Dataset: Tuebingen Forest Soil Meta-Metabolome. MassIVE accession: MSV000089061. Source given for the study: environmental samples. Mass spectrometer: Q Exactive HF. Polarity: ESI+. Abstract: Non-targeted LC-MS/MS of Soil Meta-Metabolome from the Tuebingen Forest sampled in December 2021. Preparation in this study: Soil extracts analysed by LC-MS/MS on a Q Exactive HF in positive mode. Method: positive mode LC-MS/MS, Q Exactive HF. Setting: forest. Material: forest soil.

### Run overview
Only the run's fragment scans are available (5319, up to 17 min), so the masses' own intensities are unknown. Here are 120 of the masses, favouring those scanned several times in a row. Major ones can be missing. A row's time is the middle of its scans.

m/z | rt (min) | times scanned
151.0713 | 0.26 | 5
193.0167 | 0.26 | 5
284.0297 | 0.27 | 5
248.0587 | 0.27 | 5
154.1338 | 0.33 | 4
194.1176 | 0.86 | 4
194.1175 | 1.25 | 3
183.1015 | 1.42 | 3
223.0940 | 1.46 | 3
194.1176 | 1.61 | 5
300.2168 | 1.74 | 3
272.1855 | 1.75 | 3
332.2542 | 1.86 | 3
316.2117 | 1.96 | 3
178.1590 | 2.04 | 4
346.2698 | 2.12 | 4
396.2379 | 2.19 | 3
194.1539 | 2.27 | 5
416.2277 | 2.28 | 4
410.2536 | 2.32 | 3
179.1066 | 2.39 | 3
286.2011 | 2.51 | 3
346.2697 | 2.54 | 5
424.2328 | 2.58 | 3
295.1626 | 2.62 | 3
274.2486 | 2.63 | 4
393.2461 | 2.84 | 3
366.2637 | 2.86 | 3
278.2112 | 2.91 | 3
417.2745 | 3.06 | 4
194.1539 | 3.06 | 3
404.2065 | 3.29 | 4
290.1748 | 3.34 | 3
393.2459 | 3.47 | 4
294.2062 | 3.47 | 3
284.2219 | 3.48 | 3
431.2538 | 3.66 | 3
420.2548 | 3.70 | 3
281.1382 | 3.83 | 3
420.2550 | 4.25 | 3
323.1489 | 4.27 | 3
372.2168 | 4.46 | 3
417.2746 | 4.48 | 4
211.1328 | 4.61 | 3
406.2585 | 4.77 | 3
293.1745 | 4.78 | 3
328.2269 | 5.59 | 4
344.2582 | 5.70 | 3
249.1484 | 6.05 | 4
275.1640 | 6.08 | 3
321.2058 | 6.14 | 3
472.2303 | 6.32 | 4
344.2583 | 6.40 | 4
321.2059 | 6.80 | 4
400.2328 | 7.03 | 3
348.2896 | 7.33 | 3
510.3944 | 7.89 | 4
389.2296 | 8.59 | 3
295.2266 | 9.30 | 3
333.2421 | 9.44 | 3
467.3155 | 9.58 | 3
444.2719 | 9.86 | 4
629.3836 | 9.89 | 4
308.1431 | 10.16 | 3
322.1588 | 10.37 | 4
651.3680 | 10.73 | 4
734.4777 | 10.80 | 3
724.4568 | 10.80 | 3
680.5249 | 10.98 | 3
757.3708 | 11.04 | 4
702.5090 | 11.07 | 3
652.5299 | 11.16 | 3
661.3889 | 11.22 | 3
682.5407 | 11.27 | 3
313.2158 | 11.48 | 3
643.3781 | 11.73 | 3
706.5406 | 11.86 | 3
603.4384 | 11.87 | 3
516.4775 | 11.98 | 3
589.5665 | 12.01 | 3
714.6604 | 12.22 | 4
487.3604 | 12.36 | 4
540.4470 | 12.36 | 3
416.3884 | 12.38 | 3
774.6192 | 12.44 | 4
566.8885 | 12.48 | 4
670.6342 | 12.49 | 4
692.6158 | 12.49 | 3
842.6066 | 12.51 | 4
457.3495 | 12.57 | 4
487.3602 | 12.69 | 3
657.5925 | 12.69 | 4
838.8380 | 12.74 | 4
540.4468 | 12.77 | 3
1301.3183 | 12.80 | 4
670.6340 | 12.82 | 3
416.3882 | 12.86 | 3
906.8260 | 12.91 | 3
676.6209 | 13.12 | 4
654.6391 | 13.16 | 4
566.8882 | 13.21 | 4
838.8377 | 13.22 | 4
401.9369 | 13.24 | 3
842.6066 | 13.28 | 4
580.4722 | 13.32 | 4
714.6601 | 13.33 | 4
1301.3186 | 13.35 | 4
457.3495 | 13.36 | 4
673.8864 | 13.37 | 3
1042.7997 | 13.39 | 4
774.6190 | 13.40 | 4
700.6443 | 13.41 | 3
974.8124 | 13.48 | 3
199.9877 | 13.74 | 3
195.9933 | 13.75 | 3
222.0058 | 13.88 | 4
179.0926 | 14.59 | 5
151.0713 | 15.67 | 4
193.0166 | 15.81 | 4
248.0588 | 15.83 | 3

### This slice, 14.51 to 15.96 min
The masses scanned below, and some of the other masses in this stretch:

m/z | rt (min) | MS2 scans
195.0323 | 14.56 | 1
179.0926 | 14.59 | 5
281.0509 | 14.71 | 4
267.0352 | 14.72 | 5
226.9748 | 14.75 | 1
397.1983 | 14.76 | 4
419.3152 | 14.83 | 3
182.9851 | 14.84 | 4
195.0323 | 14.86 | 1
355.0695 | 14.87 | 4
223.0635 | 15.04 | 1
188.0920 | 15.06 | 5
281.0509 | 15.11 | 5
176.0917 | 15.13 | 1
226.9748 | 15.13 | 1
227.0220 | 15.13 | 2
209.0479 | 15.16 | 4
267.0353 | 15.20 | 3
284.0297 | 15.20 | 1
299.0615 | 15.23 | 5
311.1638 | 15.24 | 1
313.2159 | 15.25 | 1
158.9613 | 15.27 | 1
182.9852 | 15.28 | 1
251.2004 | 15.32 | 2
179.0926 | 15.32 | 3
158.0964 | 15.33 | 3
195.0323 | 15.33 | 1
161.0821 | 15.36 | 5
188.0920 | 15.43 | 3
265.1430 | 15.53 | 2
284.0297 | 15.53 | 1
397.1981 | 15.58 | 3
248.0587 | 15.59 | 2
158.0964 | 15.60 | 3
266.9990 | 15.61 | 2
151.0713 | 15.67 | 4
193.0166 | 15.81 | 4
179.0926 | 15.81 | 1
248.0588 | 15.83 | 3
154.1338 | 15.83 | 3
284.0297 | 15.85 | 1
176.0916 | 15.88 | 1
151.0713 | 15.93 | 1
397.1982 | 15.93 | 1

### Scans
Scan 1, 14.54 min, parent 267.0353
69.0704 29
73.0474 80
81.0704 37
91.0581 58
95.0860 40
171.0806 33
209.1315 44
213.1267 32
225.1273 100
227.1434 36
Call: No confident match or formula.

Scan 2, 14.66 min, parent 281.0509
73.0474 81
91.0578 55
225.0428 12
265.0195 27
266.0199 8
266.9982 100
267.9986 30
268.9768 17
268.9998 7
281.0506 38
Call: Reads as siloxane background ion. (p = 0.95)

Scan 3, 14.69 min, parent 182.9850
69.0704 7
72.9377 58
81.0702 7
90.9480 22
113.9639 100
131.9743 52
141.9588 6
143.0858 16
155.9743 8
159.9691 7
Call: Reads as inorganic or metal-containing ion. This scan alone may not settle the call. (p = 0.78)

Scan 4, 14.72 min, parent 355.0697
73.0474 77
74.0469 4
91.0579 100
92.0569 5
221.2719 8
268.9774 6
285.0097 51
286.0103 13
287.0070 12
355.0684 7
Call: Reads as siloxane background ion. (p = 0.95)

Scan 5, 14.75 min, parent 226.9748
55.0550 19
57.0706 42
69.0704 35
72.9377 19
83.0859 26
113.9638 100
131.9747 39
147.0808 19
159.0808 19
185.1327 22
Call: No annotation.

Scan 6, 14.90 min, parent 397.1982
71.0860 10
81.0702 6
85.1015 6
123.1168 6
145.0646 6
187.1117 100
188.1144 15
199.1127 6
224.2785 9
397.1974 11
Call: Ion formula probably C22H30NaO5+. Another ion of the same compound would help confirm this. (p = 0.80).
Assigned peaks: 397.1974 precursor; 199.1127 C14H15O+ loss of C8H15NaO4; 187.1117 C13H15O+; 145.0646 C10H9O+; 85.1015 C6H13+; 81.0702 C6H9+; 71.0860 C5H11+

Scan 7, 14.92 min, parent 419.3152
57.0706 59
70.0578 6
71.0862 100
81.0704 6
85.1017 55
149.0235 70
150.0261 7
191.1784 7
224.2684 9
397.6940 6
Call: Ion C26H43O4+, likely [M+H]+ of C26H42O4; structure open. (p = 0.97).
Assigned peaks: 149.0235 C8H5O3+; 85.1017 C6H13+; 81.0704 C6H9+; 71.0862 C5H11+; 57.0706 C4H9+

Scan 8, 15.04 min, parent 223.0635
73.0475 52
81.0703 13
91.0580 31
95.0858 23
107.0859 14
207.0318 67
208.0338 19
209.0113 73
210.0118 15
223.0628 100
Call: Fragments with one fitting formula: 107.0859 C8H11+, 95.0858 C7H11+, 81.0703 C6H9+.

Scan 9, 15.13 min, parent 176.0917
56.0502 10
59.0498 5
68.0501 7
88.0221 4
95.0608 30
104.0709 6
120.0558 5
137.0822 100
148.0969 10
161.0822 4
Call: Ion formula probably C7H14NO4+. The call may need more than this one scan.

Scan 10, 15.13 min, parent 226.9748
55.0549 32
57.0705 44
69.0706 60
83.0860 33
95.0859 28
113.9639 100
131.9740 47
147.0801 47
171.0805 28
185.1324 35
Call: Not annotated.

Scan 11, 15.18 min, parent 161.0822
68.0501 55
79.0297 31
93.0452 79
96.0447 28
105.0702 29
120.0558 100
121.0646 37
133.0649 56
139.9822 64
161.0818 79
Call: Ion formula C8H9N4+; adduct and structure open.

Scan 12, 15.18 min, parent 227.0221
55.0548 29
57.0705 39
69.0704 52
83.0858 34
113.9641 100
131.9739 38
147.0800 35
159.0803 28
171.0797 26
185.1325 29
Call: Fragments with one fitting formula: 69.0704 C5H9+.

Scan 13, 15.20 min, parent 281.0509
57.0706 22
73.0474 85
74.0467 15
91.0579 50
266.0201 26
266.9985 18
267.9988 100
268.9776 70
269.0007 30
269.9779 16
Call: Likely magnesium adduct ion: MgC8H16NO6Cl+. (p = 0.96)

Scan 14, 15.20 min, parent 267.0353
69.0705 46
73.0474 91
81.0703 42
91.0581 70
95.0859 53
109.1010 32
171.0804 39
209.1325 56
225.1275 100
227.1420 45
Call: No annotation.

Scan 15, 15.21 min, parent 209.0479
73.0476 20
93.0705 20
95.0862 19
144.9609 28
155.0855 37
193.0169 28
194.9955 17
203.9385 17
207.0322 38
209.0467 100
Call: No annotation.

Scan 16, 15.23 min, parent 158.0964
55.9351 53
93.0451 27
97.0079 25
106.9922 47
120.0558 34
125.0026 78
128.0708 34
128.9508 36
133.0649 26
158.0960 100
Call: Unknown.

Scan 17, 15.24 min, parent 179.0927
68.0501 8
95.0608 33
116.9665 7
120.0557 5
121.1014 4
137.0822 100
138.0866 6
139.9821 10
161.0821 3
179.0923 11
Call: Ion C8H11N4O+, likely [M+H]+ of C8H10N4O; structure open. (p = 0.89).
Assigned peaks: 179.0923 precursor; 137.0822 C6H9N4+ loss of C2H2O; 120.0557 C6H6N3+ loss of C2H5NO; 95.0608 C5H7N2+ loss of C3H4N2O; 68.0501 C4H6N+ loss of C4H5N3O

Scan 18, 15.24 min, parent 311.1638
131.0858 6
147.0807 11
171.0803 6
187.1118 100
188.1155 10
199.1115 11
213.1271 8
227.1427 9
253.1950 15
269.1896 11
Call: Ranked ion formulas (unconfirmed): C20H23O3+ 0.73. Under C20H23O3+: peaks explained: 227.1427 C16H19O+, 213.1271 C15H17O+, 199.1115 C14H15O+, 187.1118 C13H15O+, 171.0803 C12H11O+, 147.0807 C10H11O+.

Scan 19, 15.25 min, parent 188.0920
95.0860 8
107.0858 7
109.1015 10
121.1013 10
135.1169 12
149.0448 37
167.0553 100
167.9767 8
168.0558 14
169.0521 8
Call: Reads as siloxane background ion. (p = 0.95)

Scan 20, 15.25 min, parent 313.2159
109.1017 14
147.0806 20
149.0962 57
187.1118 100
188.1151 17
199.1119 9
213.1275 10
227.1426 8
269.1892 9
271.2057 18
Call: Ion C21H29O2+, likely [M+H]+ of C21H28O2; structure open. (p = 0.84).
Assigned peaks: 271.2057 C19H27O+ loss of C2H2O; 227.1426 C16H19O+ loss of C5H10O; 213.1275 C15H17O+ loss of C6H12O; 199.1119 C14H15O+ loss of C7H14O; 187.1118 C13H15O+ loss of C8H14O; 147.0806 C10H11O+ loss of C11H18O; 109.1017 C8H13+
Structure candidates, most likely first: Totarol-19-Carboxylic Acid, Methyl Ester, COC(=O)C1(C)CCCC2(C)c3ccc(O)c(C(C)C)c3CCC12 as [M+H-H2O]+ 13%; CC(=O)C1(C)CCCC2(C)c3ccc(C(C)C)cc3C(=O)CC12 as [M+H]+ (in silico) 13%; COC(=O)C1(C)CCCC2(C)c3cc(O)c(C(C)C)cc3CCC12 as [M+H-H2O]+ 4%; other 70%

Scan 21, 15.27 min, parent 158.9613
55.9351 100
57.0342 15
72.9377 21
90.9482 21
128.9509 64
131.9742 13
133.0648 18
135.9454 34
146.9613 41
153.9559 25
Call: Reads as salt cluster ion. (p = 0.80)

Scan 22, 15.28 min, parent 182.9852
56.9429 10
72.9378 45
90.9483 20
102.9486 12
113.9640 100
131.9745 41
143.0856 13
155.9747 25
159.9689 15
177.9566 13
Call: Reads as inorganic or metal-containing ion. (p = 0.80)

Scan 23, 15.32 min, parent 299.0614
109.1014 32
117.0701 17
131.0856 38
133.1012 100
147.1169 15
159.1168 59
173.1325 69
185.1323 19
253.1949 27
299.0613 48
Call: No annotation.

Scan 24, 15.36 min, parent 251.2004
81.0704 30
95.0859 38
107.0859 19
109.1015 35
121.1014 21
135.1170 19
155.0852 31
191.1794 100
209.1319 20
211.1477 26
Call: Ion C16H27O2+, likely [M+H]+ of C16H26O2; structure open. (p = 0.74).
Assigned peaks: 191.1794 C14H23+ loss of C2H4O2; 109.1015 C8H13+ loss of C8H14O2; 107.0859 C8H11+ loss of C8H16O2; 95.0859 C7H11+ loss of C9H16O2; 81.0704 C6H9+ loss of C10H18O2
Structure candidates for C16H26O2 [M+H]+, most likely first: Sclareolide, CC1(C)CCCC2(C)C1CCC1(C)OC(=O)CC12 13%; CC1CCC2C(C)(C)CCCC23OC(=O)CC13C 7%; CC1CCC2C(C)(C)CCCC23CC(=O)OC13C 5%; CC1CC2C(C)(C)CCCC2(C)C2CC(=O)OC12 4%; other 71%

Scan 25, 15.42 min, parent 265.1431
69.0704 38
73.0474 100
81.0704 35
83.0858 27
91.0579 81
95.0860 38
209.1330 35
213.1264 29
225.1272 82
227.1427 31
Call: Ion formula probably C15H21O4+.

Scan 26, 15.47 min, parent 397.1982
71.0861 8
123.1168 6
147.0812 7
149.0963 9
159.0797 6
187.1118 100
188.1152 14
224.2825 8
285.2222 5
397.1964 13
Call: Ion formula probably C22H30NaO5+. Another ion of the same compound would help confirm this. (p = 0.82).
Assigned peaks: 397.1964 precursor; 285.2222 C20H29O+ loss of C2HNaO4; 187.1118 C13H15O+; 147.0812 C10H11O+; 71.0861 C5H11+

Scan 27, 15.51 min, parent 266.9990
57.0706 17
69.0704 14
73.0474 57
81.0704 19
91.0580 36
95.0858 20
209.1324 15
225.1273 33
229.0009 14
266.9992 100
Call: Not annotated.

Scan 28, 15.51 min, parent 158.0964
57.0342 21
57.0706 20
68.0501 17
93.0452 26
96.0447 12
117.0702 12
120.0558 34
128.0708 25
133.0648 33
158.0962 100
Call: Fragments with one fitting formula: 117.0702 C9H9+.

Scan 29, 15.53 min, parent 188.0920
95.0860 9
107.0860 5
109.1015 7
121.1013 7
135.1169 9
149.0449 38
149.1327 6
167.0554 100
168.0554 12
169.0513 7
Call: Reads as siloxane background ion. (p = 0.95)

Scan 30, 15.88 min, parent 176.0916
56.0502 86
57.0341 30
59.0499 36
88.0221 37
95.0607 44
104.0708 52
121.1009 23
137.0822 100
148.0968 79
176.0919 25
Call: Ion formula C7H14NO4+; adduct and structure open.

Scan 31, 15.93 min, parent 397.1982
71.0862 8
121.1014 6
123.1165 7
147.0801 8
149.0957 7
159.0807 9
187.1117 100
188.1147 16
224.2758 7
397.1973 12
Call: Ion formula probably C22H30NaO5+. (p = 0.58).
Assigned peaks: 397.1973 precursor; 187.1117 C13H15O+; 159.0807 C11H11O+; 147.0801 C10H11O+; 71.0862 C5H11+

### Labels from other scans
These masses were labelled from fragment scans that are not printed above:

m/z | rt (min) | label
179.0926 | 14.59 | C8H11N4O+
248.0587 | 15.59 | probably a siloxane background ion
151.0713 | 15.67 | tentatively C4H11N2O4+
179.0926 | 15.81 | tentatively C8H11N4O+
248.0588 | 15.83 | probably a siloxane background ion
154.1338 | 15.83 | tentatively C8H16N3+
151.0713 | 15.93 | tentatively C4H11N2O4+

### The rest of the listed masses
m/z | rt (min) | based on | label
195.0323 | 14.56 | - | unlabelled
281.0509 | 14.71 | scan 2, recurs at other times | probably a siloxane background ion (perhaps background, or a peak's tail)
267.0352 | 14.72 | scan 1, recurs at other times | unlabelled (perhaps background, or a peak's tail)
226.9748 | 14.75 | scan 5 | unlabelled
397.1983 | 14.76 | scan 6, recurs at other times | tentatively C22H30NaO5+ (perhaps background, or a peak's tail)
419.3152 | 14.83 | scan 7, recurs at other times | probably C26H42O4 [M+H]+ (perhaps background, or a peak's tail)
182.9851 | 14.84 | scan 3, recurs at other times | probably an inorganic or metal-containing ion (perhaps background, or a peak's tail)
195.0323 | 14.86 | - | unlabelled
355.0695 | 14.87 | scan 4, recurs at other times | probably a siloxane background ion (perhaps background, or a peak's tail)
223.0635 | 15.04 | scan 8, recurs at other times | unlabelled (perhaps background, or a peak's tail)
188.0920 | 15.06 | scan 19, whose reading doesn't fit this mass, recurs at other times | unlabelled (perhaps background, or a peak's tail)
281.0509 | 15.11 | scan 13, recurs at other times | probably a magnesium adduct ion (perhaps background, or a peak's tail)
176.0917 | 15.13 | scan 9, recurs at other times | tentatively C7H14NO4+ (perhaps background, or a peak's tail)
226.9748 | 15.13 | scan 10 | unlabelled
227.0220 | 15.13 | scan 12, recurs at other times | unlabelled (perhaps background, or a peak's tail)
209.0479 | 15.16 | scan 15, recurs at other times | unlabelled (perhaps background, or a peak's tail)
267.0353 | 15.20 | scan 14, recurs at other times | unlabelled (perhaps background, or a peak's tail)
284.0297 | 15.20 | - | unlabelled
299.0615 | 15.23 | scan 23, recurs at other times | unlabelled (perhaps background, or a peak's tail)
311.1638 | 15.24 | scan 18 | unlabelled
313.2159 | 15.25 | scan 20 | probably C21H28O2 [M+H]+
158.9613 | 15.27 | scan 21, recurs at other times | probably a salt cluster ion (perhaps background, or a peak's tail)
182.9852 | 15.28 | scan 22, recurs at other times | probably an inorganic or metal-containing ion (perhaps background, or a peak's tail)
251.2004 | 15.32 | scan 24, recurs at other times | probably C16H26O2 [M+H]+ (perhaps background, or a peak's tail)
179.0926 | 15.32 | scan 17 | probably C8H10N4O [M+H]+
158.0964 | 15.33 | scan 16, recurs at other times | unlabelled (perhaps background, or a peak's tail)
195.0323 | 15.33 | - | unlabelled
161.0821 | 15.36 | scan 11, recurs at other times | probably C8H9N4+ (perhaps background, or a peak's tail)
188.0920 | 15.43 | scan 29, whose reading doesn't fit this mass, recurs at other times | unlabelled (perhaps background, or a peak's tail)
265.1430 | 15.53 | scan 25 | tentatively C15H21O4+
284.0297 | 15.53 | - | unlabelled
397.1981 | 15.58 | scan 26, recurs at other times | tentatively C22H30NaO5+ (perhaps background, or a peak's tail)
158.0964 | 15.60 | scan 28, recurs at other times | unlabelled (perhaps background, or a peak's tail)
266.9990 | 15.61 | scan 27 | unlabelled
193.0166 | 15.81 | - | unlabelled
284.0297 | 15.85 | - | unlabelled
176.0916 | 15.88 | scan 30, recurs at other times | probably C7H14NO4+ (perhaps background, or a peak's tail)
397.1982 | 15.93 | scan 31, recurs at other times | tentatively C22H30NaO5+ (perhaps background, or a peak's tail)